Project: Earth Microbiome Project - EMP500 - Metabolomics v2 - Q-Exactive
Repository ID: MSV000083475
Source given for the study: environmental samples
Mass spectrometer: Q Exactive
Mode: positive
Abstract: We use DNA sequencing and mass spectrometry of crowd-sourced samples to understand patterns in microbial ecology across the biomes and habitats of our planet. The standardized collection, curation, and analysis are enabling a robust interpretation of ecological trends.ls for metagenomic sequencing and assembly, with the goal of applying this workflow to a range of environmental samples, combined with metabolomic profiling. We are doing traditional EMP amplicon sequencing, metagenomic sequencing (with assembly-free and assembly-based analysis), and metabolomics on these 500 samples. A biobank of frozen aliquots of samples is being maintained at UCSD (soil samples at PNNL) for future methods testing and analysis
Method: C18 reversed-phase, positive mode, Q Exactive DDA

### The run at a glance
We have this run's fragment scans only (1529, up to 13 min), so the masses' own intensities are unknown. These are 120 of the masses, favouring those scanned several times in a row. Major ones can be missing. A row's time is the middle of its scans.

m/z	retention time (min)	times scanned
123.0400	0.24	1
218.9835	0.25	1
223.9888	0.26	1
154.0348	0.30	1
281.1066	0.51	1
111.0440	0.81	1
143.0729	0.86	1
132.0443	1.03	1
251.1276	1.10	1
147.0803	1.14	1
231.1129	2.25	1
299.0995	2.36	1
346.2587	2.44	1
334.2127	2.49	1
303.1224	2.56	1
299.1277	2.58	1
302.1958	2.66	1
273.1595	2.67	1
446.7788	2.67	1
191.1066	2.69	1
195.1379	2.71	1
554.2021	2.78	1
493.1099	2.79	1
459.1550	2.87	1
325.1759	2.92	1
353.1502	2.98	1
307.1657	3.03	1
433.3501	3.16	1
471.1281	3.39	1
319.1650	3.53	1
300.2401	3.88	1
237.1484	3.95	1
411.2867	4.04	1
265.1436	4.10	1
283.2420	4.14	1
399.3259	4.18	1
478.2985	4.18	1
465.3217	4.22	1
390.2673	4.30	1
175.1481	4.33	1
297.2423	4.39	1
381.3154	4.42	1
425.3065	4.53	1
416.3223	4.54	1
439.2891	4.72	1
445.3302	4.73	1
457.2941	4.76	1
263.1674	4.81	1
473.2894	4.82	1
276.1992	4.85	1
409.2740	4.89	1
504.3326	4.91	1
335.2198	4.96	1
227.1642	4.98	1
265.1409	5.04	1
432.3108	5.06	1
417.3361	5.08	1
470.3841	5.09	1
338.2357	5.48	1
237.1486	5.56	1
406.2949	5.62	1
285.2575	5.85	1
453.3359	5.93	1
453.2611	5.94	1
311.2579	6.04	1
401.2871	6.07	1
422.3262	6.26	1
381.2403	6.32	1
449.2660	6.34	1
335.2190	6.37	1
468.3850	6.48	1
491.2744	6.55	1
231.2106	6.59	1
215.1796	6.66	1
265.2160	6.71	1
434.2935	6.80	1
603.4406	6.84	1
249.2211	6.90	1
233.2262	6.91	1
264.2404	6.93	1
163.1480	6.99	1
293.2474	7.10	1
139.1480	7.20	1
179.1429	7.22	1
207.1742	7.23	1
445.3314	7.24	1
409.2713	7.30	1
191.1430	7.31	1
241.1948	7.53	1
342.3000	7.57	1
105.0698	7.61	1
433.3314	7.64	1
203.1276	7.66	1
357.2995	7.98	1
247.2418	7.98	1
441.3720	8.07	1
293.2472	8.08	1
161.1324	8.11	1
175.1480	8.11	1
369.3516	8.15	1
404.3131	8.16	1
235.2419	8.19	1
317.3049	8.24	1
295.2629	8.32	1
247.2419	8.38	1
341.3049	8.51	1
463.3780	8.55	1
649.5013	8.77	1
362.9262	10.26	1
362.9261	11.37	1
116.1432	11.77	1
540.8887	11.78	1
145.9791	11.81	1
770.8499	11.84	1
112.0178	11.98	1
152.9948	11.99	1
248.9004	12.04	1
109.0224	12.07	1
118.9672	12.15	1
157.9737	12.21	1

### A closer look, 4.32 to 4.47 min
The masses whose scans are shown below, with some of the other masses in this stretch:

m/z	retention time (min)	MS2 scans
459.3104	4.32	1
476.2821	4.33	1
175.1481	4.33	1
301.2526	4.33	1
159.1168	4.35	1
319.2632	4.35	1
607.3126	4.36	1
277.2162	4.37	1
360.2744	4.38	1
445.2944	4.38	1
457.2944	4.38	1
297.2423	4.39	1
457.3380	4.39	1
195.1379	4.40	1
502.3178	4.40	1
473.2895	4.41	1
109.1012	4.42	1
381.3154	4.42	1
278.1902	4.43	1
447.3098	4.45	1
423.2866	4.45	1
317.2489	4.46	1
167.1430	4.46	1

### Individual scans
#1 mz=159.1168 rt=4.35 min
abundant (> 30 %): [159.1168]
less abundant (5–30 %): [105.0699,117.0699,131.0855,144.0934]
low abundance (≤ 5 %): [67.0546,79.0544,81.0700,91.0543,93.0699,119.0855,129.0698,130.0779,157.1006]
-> Ion formula C12H15+; adduct and structure open.
Fragment ions:
159.1168 = precursor
144.0934 = C11H12+•
131.0855 = C10H11+ (loss of C2H4)
129.0698 = C10H9+ (loss of C2H6)
119.0855 = C9H11+ (loss of C3H4)
117.0699 = C9H9+ (loss of C3H6)
105.0699 = C8H9+ (loss of C4H6)
93.0699 = C7H9+ (loss of C5H6)
91.0543 = C7H7+ (loss of C5H8)
81.0700 = C6H9+ (loss of C6H6)
79.0544 = C6H7+ (loss of C6H8)
67.0546 = C5H7+ (loss of C7H8)

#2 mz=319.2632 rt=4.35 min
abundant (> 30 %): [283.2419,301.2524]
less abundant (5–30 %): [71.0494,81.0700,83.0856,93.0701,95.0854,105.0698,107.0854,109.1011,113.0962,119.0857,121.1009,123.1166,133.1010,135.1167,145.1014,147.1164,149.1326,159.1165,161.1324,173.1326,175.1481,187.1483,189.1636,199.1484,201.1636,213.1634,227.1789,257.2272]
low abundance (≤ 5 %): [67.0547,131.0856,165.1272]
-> Tentatively 3alpha-hydroxy-5alpha-pregnan-20-one, CC(=O)C1CCC2C3CCC4CC(O)CCC4(C)C3CCC12C or a related isomer (C21H34O2, [M+H]+).
Fragment ions:
301.2524 = C21H33O+ (loss of H2O)
283.2419 = C21H31+ (loss of 2 H2O)
257.2272 = C19H29+ (loss of C2H6O2)
201.1636 = C15H21+
189.1636 = C14H21+
187.1483 = C14H19+
175.1481 = C13H19+
173.1326 = C13H17+
165.1272 = C11H17O+
161.1324 = C12H17+
159.1165 = C12H15+
149.1326 = C11H17+
147.1164 = C11H15+
145.1014 = C11H13+
133.1010 = C10H13+
131.0856 = C10H11+
123.1166 = C9H15+
119.0857 = C9H11+
113.0962 = C7H13O+
109.1011 = C8H13+
107.0854 = C8H11+
105.0698 = C8H9+
95.0854 = C7H11+
93.0701 = C7H9+
83.0856 = C6H11+
81.0700 = C6H9+
71.0494 = C4H7O+
67.0547 = C5H7+
Candidates for C21H34O2 [M+H]+, with the chance of each:
3alpha-hydroxy-5alpha-pregnan-20-one, CC(=O)C1CCC2C3CCC4CC(O)CCC4(C)C3CCC12C, p=28%
CC(=O)C1CCC2C3CCC4CC(C)(O)CCC4C3CCC12C, p=6%
CC(=O)C1CCC2C3CCC4(C)CC(O)CCC4C3CCC12C, p=4%
CC=C1CCC2C3CCC4CC(O)CCC4(C)C3C(O)CC12C, p=3%
other, p=59%

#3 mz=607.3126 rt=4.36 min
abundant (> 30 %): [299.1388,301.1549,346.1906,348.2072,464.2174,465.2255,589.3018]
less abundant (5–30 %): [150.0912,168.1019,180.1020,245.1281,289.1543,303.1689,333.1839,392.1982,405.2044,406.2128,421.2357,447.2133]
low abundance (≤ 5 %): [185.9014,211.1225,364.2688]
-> Likely formula C33H42N4O7 ([M+H]+, ion C33H43N4O7+).
Fragment ions:
589.3018 = C33H41N4O6+ (loss of H2O)
465.2255 = C26H31N3O5+•
464.2174 = C26H30N3O5+
447.2133 = C23H31N2O7+
421.2357 = C25H31N3O3+•
406.2128 = C24H28N3O3+
405.2044 = C24H27N3O3+•
392.1982 = C25H28O4+•
348.2072 = C22H26N3O+
346.1906 = C22H24N3O+
333.1839 = C23H25O2+
301.1549 = C17H21N2O3+
299.1388 = C17H19N2O3+
289.1543 = C16H21N2O3+
245.1281 = C14H17N2O2+
211.1225 = C14H15N2+
180.1020 = C10H14NO2+
168.1019 = C9H14NO2+
150.0912 = C9H12NO+

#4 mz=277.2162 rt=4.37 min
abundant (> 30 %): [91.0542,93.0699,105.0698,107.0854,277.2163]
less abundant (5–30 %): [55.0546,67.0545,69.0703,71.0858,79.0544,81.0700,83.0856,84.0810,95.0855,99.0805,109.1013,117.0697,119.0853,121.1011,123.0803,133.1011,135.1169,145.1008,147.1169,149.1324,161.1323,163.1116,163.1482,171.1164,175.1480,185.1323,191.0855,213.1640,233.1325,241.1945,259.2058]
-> Neutral losses: H2O to 259.2058, 2 H2O to 241.1945. Fragments with one fitting formula: 163.1482 C12H19+, 163.1116 C11H15O+, 161.1323 C12H17+, 149.1324 C11H17+, 147.1169 C11H15+, 145.1008 C11H13+, 133.1011 C10H13+, 123.0803 C8H11O+, 119.0853 C9H11+, 117.0697 C9H9+, 109.1013 C8H13+, 107.0854 C8H11+, 105.0698 C8H9+, 99.0805 C6H11O+, 95.0855 C7H11+, 93.0699 C7H9+, 91.0542 C7H7+, 84.0810 C5H10N+, 83.0856 C6H11+, 81.0700 C6H9+, 79.0544 C6H7+, 71.0858 C5H11+, 69.0703 C5H9+, 67.0545 C5H7+, 55.0546 C4H7+. Commonly read as 91.0542 (benzyl or tropylium), 84.0810 (lysine or pipecolate immonium), though other structures fit.

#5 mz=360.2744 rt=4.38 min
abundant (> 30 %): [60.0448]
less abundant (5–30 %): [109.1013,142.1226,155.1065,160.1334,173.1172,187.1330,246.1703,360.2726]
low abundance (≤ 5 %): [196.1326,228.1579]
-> Ion formula C19H38NO5+; adduct and structure open.
Fragment ions:
360.2726 = precursor
246.1703 = C12H24NO4+
196.1326 = C11H18NO2+
187.1330 = C10H19O3+
173.1172 = C9H17O3+
160.1334 = C8H18NO2+
155.1065 = C9H15O2+
142.1226 = C8H16NO+
109.1013 = C8H13+
60.0448 = C2H6NO+

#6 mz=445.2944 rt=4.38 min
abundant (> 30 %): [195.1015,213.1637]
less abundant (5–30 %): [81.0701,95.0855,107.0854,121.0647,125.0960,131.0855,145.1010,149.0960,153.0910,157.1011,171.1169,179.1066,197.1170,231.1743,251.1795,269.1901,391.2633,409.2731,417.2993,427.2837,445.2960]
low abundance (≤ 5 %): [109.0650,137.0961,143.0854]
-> Ion formula C27H41O5+; adduct and structure open.
Fragment ions:
445.2960 = precursor
427.2837 = C27H39O4+ (loss of H2O)
417.2993 = C26H41O4+ (loss of CO)
409.2731 = C27H37O3+ (loss of 2 H2O)
391.2633 = C27H35O2+ (loss of 3 H2O)
269.1901 = C19H25O+
251.1795 = C19H23+
231.1743 = C16H23O+
213.1637 = C16H21+
197.1170 = C11H17O3+
195.1015 = C11H15O3+
179.1066 = C11H15O2+
171.1169 = C13H15+
157.1011 = C12H13+
153.0910 = C9H13O2+
149.0960 = C10H13O+
145.1010 = C11H13+
143.0854 = C11H11+
137.0961 = C9H13O+
131.0855 = C10H11+
125.0960 = C8H13O+
121.0647 = C8H9O+
109.0650 = C7H9O+
107.0854 = C8H11+
95.0855 = C7H11+
81.0701 = C6H9+

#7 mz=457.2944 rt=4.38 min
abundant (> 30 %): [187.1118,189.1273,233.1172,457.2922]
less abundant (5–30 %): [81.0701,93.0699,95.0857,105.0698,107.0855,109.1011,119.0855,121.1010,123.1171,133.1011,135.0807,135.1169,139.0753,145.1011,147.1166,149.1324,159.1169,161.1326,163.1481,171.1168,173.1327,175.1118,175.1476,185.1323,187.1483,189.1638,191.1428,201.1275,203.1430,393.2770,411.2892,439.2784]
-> Ion formula C28H41O5+; adduct and structure open.
Fragment ions:
457.2922 = precursor
411.2892 = C27H39O3+ (loss of CH2O2)
233.1172 = C14H17O3+
203.1430 = C14H19O+
201.1275 = C14H17O+
191.1428 = C13H19O+
189.1638 = C14H21+
189.1273 = C13H17O+
187.1483 = C14H19+
187.1118 = C13H15O+
185.1323 = C14H17+
175.1476 = C13H19+
175.1118 = C12H15O+
173.1327 = C13H17+
171.1168 = C13H15+
163.1481 = C12H19+
161.1326 = C12H17+
159.1169 = C12H15+
149.1324 = C11H17+
147.1166 = C11H15+
145.1011 = C11H13+
139.0753 = C8H11O2+
135.0807 = C9H11O+
133.1011 = C10H13+
123.1171 = C9H15+
119.0855 = C9H11+
109.1011 = C8H13+
107.0855 = C8H11+
105.0698 = C8H9+
95.0857 = C7H11+
93.0699 = C7H9+
81.0701 = C6H9+

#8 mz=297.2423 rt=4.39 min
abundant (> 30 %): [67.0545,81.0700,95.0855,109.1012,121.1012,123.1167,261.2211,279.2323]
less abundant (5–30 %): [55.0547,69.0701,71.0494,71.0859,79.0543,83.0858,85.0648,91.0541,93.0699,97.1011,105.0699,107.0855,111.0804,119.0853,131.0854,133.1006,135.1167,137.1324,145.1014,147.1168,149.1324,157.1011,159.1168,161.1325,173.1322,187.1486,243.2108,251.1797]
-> Ion formula C18H33O3+; adduct and structure open.
Fragment ions:
279.2323 = C18H31O2+ (loss of H2O)
261.2211 = C18H29O+ (loss of 2 H2O)
243.2108 = C18H27+ (loss of 3 H2O)
161.1325 = C12H17+
159.1168 = C12H15+
157.1011 = C12H13+
149.1324 = C11H17+
147.1168 = C11H15+
145.1014 = C11H13+
137.1324 = C10H17+
133.1006 = C10H13+
131.0854 = C10H11+
123.1167 = C9H15+
119.0853 = C9H11+
111.0804 = C7H11O+
109.1012 = C8H13+
107.0855 = C8H11+
105.0699 = C8H9+
97.1011 = C7H13+
95.0855 = C7H11+
93.0699 = C7H9+
91.0541 = C7H7+
85.0648 = C5H9O+
83.0858 = C6H11+
81.0700 = C6H9+
79.0543 = C6H7+
71.0859 = C5H11+
71.0494 = C4H7O+
69.0701 = C5H9+
67.0545 = C5H7+
55.0547 = C4H7+

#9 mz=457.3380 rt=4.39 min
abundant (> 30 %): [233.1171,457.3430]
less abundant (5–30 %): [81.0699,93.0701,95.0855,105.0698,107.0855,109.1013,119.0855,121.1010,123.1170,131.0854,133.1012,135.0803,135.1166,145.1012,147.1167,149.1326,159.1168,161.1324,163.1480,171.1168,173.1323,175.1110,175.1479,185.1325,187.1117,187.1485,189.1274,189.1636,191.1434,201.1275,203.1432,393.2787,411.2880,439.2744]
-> Fragments with one fitting formula: 173.1323 C13H17+, 171.1168 C13H15+, 163.1480 C12H19+, 161.1324 C12H17+, 159.1168 C12H15+, 149.1326 C11H17+, 147.1167 C11H15+, 145.1012 C11H13+, 135.0803 C9H11O+, 133.1012 C10H13+, 131.0854 C10H11+, 123.1170 C9H15+, 119.0855 C9H11+, 109.1013 C8H13+, 107.0855 C8H11+, 105.0698 C8H9+, 95.0855 C7H11+, 93.0701 C7H9+, 81.0699 C6H9+.

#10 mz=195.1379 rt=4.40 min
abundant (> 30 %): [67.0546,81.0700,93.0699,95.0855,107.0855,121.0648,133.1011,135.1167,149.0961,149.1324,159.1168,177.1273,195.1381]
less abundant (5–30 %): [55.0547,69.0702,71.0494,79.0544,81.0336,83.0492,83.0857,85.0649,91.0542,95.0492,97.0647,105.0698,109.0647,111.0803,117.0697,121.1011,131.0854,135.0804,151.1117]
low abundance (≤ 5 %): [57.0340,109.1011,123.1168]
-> Ion formula C12H19O2+; adduct and structure open.
Fragment ions:
195.1381 = precursor
177.1273 = C12H17O+ (loss of H2O)
159.1168 = C12H15+ (loss of 2 H2O)
151.1117 = C10H15O+ (loss of C2H4O)
149.1324 = C11H17+ (loss of CH2O2)
149.0961 = C10H13O+ (loss of C2H6O)
135.0804 = C9H11O+ (loss of C3H8O)
133.1011 = C10H13+ (loss of C2H6O2)
131.0854 = C10H11+
123.1168 = C9H15+ (loss of C3H4O2)
121.0648 = C8H9O+ (loss of C4H10O)
117.0697 = C9H9+
111.0803 = C7H11O+ (loss of C5H8O)
109.1011 = C8H13+ (loss of C4H6O2)
109.0647 = C7H9O+ (loss of C5H10O)
107.0855 = C8H11+ (loss of C4H8O2)
105.0698 = C8H9+ (loss of C4H10O2)
97.0647 = C6H9O+ (loss of C6H10O)
95.0855 = C7H11+
95.0492 = C6H7O+
93.0699 = C7H9+
91.0542 = C7H7+
85.0649 = C5H9O+
83.0857 = C6H11+
83.0492 = C5H7O+
81.0700 = C6H9+
81.0336 = C5H5O+
79.0544 = C6H7+
71.0494 = C4H7O+
69.0702 = C5H9+
67.0546 = C5H7+
57.0340 = C3H5O+
55.0547 = C4H7+

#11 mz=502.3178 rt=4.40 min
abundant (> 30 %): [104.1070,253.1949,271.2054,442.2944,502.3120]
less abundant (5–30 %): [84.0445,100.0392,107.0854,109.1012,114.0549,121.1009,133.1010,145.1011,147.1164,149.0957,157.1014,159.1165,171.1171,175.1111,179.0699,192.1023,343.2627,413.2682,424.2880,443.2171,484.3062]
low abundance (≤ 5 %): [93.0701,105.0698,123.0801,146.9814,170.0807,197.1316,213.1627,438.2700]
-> Likely formula C29H43NO6 ([M+H]+, ion C29H44NO6+). This scan alone may not settle the call.
Fragment ions:
502.3120 = precursor
484.3062 = C29H42NO5+ (loss of H2O)
442.2944 = C27H40NO4+ (loss of C2H4O2)
413.2682 = C26H37O4+ (loss of C3H7NO2)
343.2627 = C23H35O2+
271.2054 = C19H27O+
253.1949 = C19H25+
197.1316 = C15H17+
192.1023 = C11H14NO2+
179.0699 = C10H11O3+
175.1111 = C12H15O+
171.1171 = C13H15+
170.0807 = C8H12NO3+
159.1165 = C12H15+
157.1014 = C12H13+
149.0957 = C10H13O+
147.1164 = C11H15+
145.1011 = C11H13+
133.1010 = C10H13+
123.0801 = C8H11O+
114.0549 = C5H8NO2+
109.1012 = C8H13+
107.0854 = C8H11+
105.0698 = C8H9+
104.1070 = C5H14NO+
100.0392 = C4H6NO2+
93.0701 = C7H9+
84.0445 = C4H6NO+

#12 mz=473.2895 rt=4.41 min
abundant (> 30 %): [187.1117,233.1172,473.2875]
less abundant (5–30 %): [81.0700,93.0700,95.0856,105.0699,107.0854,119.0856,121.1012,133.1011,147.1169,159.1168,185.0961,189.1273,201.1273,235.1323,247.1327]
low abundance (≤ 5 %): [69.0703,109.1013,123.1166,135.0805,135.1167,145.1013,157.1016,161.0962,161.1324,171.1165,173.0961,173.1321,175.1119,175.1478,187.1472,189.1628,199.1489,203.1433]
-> Ion formula C28H41O6+; adduct and structure open.
Fragment ions:
473.2875 = precursor
247.1327 = C15H19O3+
235.1323 = C14H19O3+
233.1172 = C14H17O3+
203.1433 = C14H19O+
201.1273 = C14H17O+
199.1489 = C15H19+
189.1628 = C14H21+
189.1273 = C13H17O+
187.1472 = C14H19+
187.1117 = C13H15O+
185.0961 = C13H13O+
175.1478 = C13H19+
175.1119 = C12H15O+
173.1321 = C13H17+
173.0961 = C12H13O+
171.1165 = C13H15+
161.1324 = C12H17+
161.0962 = C11H13O+
159.1168 = C12H15+
157.1016 = C12H13+
147.1169 = C11H15+
145.1013 = C11H13+
135.0805 = C9H11O+
133.1011 = C10H13+
123.1166 = C9H15+
119.0856 = C9H11+
109.1013 = C8H13+
107.0854 = C8H11+
105.0699 = C8H9+
95.0856 = C7H11+
93.0700 = C7H9+
81.0700 = C6H9+
69.0703 = C5H9+

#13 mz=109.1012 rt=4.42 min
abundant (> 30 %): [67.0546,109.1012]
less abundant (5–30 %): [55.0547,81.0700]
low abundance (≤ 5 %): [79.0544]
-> Ion formula C8H13+; adduct and structure open.
Fragment ions:
109.1012 = precursor
81.0700 = C6H9+ (loss of C2H4)
79.0544 = C6H7+ (loss of C2H6)
67.0546 = C5H7+ (loss of C3H6)
55.0547 = C4H7+ (loss of C4H6)

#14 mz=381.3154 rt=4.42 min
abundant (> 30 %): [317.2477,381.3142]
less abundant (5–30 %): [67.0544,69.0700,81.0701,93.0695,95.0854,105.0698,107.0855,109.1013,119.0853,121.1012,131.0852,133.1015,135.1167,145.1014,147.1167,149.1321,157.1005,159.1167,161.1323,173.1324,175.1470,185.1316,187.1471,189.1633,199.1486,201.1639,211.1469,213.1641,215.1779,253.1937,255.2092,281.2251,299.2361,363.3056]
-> Ion formula probably C27H41O+.
Fragment ions:
381.3142 = precursor
363.3056 = C27H39+ (loss of H2O)
299.2361 = C21H31O+ (loss of C6H10)
213.1641 = C16H21+
201.1639 = C15H21+
199.1486 = C15H19+
189.1633 = C14H21+
187.1471 = C14H19+
185.1316 = C14H17+
173.1324 = C13H17+
161.1323 = C12H17+
159.1167 = C12H15+
157.1005 = C12H13+
149.1321 = C11H17+
147.1167 = C11H15+
145.1014 = C11H13+
133.1015 = C10H13+
131.0852 = C10H11+
119.0853 = C9H11+
109.1013 = C8H13+
107.0855 = C8H11+
105.0698 = C8H9+
95.0854 = C7H11+
93.0695 = C7H9+
81.0701 = C6H9+
69.0700 = C5H9+
67.0544 = C5H7+
Candidates, with the chance of each:
C=C(C)C=CC=C(C)C1=CCC2C3CCC4CC(O)CCC4(C)C3CCC12C as [M+H]+, p=10%
CC(C)CC(=O)CC(C)(O)C1CCC2C3CC=C4CC(O)CCC4(C)C3CCC21C as [M+H-2H2O]+, p=6%
CC(C)(O)C=CCC(C)(O)C1CCC2C3CC=C4CC(O)CCC4(C)C3CCC21C as [M+H-2H2O]+ (in silico), p=3%
other, p=81%

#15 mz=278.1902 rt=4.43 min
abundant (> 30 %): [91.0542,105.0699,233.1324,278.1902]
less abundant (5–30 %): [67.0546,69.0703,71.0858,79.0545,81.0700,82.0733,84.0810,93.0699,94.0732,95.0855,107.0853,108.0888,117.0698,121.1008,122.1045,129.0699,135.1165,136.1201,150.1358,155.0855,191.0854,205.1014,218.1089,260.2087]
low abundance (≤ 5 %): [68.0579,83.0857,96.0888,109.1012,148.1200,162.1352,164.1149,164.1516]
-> [M+H]+ of C20H23N. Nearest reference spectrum Amitriptyline, CN(C)CCC=C1c2ccccc2CCc2ccccc21; the fit is partial, so an isomer is as likely.
Fragment ions:
278.1902 = precursor
233.1324 = C18H17+ (loss of C2H7N)
218.1089 = C17H14+•
205.1014 = C16H13+ (loss of C4H11N)
191.0854 = C15H11+ (loss of C5H13N)
155.0855 = C12H11+
129.0699 = C10H9+
117.0698 = C9H9+
105.0699 = C8H9+
91.0542 = C7H7+
84.0810 = C5H10N+

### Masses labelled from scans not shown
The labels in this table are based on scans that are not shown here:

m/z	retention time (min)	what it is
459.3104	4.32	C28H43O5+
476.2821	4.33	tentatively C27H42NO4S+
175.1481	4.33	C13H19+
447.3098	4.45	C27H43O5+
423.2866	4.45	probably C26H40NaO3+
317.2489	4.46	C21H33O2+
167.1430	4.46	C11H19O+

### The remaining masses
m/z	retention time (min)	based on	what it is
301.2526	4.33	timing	probably [M+H-H2O]+ of the molecule that gives 319.2632 (tentatively 3alpha-hydroxy-5alpha-pregnan-20-one or an isomer)
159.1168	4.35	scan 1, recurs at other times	C12H15+ (perhaps background, or a peak's tail)
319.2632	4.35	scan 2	tentatively 3alpha-hydroxy-5alpha-pregnan-20-one or an isomer, C21H34O2 [M+H]+
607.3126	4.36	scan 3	probably C33H42N4O7 [M+H]+
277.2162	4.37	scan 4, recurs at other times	unknown (perhaps background, or a peak's tail)
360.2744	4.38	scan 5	C19H38NO5+
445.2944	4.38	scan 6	C27H41O5+
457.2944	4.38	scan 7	C28H41O5+
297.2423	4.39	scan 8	C18H33O3+
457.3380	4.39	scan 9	unknown
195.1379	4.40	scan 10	C12H19O2+
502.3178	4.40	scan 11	probably C29H43NO6 [M+H]+
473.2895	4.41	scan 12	C28H41O6+
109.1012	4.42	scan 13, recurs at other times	C8H13+ (perhaps background, or a peak's tail)
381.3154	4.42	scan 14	tentatively C27H41O+
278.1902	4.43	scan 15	tentatively Amitriptyline or an isomer, C20H23N [M+H]+

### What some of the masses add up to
- At 4.35 min, 2 masses probably come from one molecule, tentatively 3alpha-hydroxy-5alpha-pregnan-20-one or an isomer (C21H34O2): 319.2632 [M+H]+ and 301.2526 [M+H-H2O]+.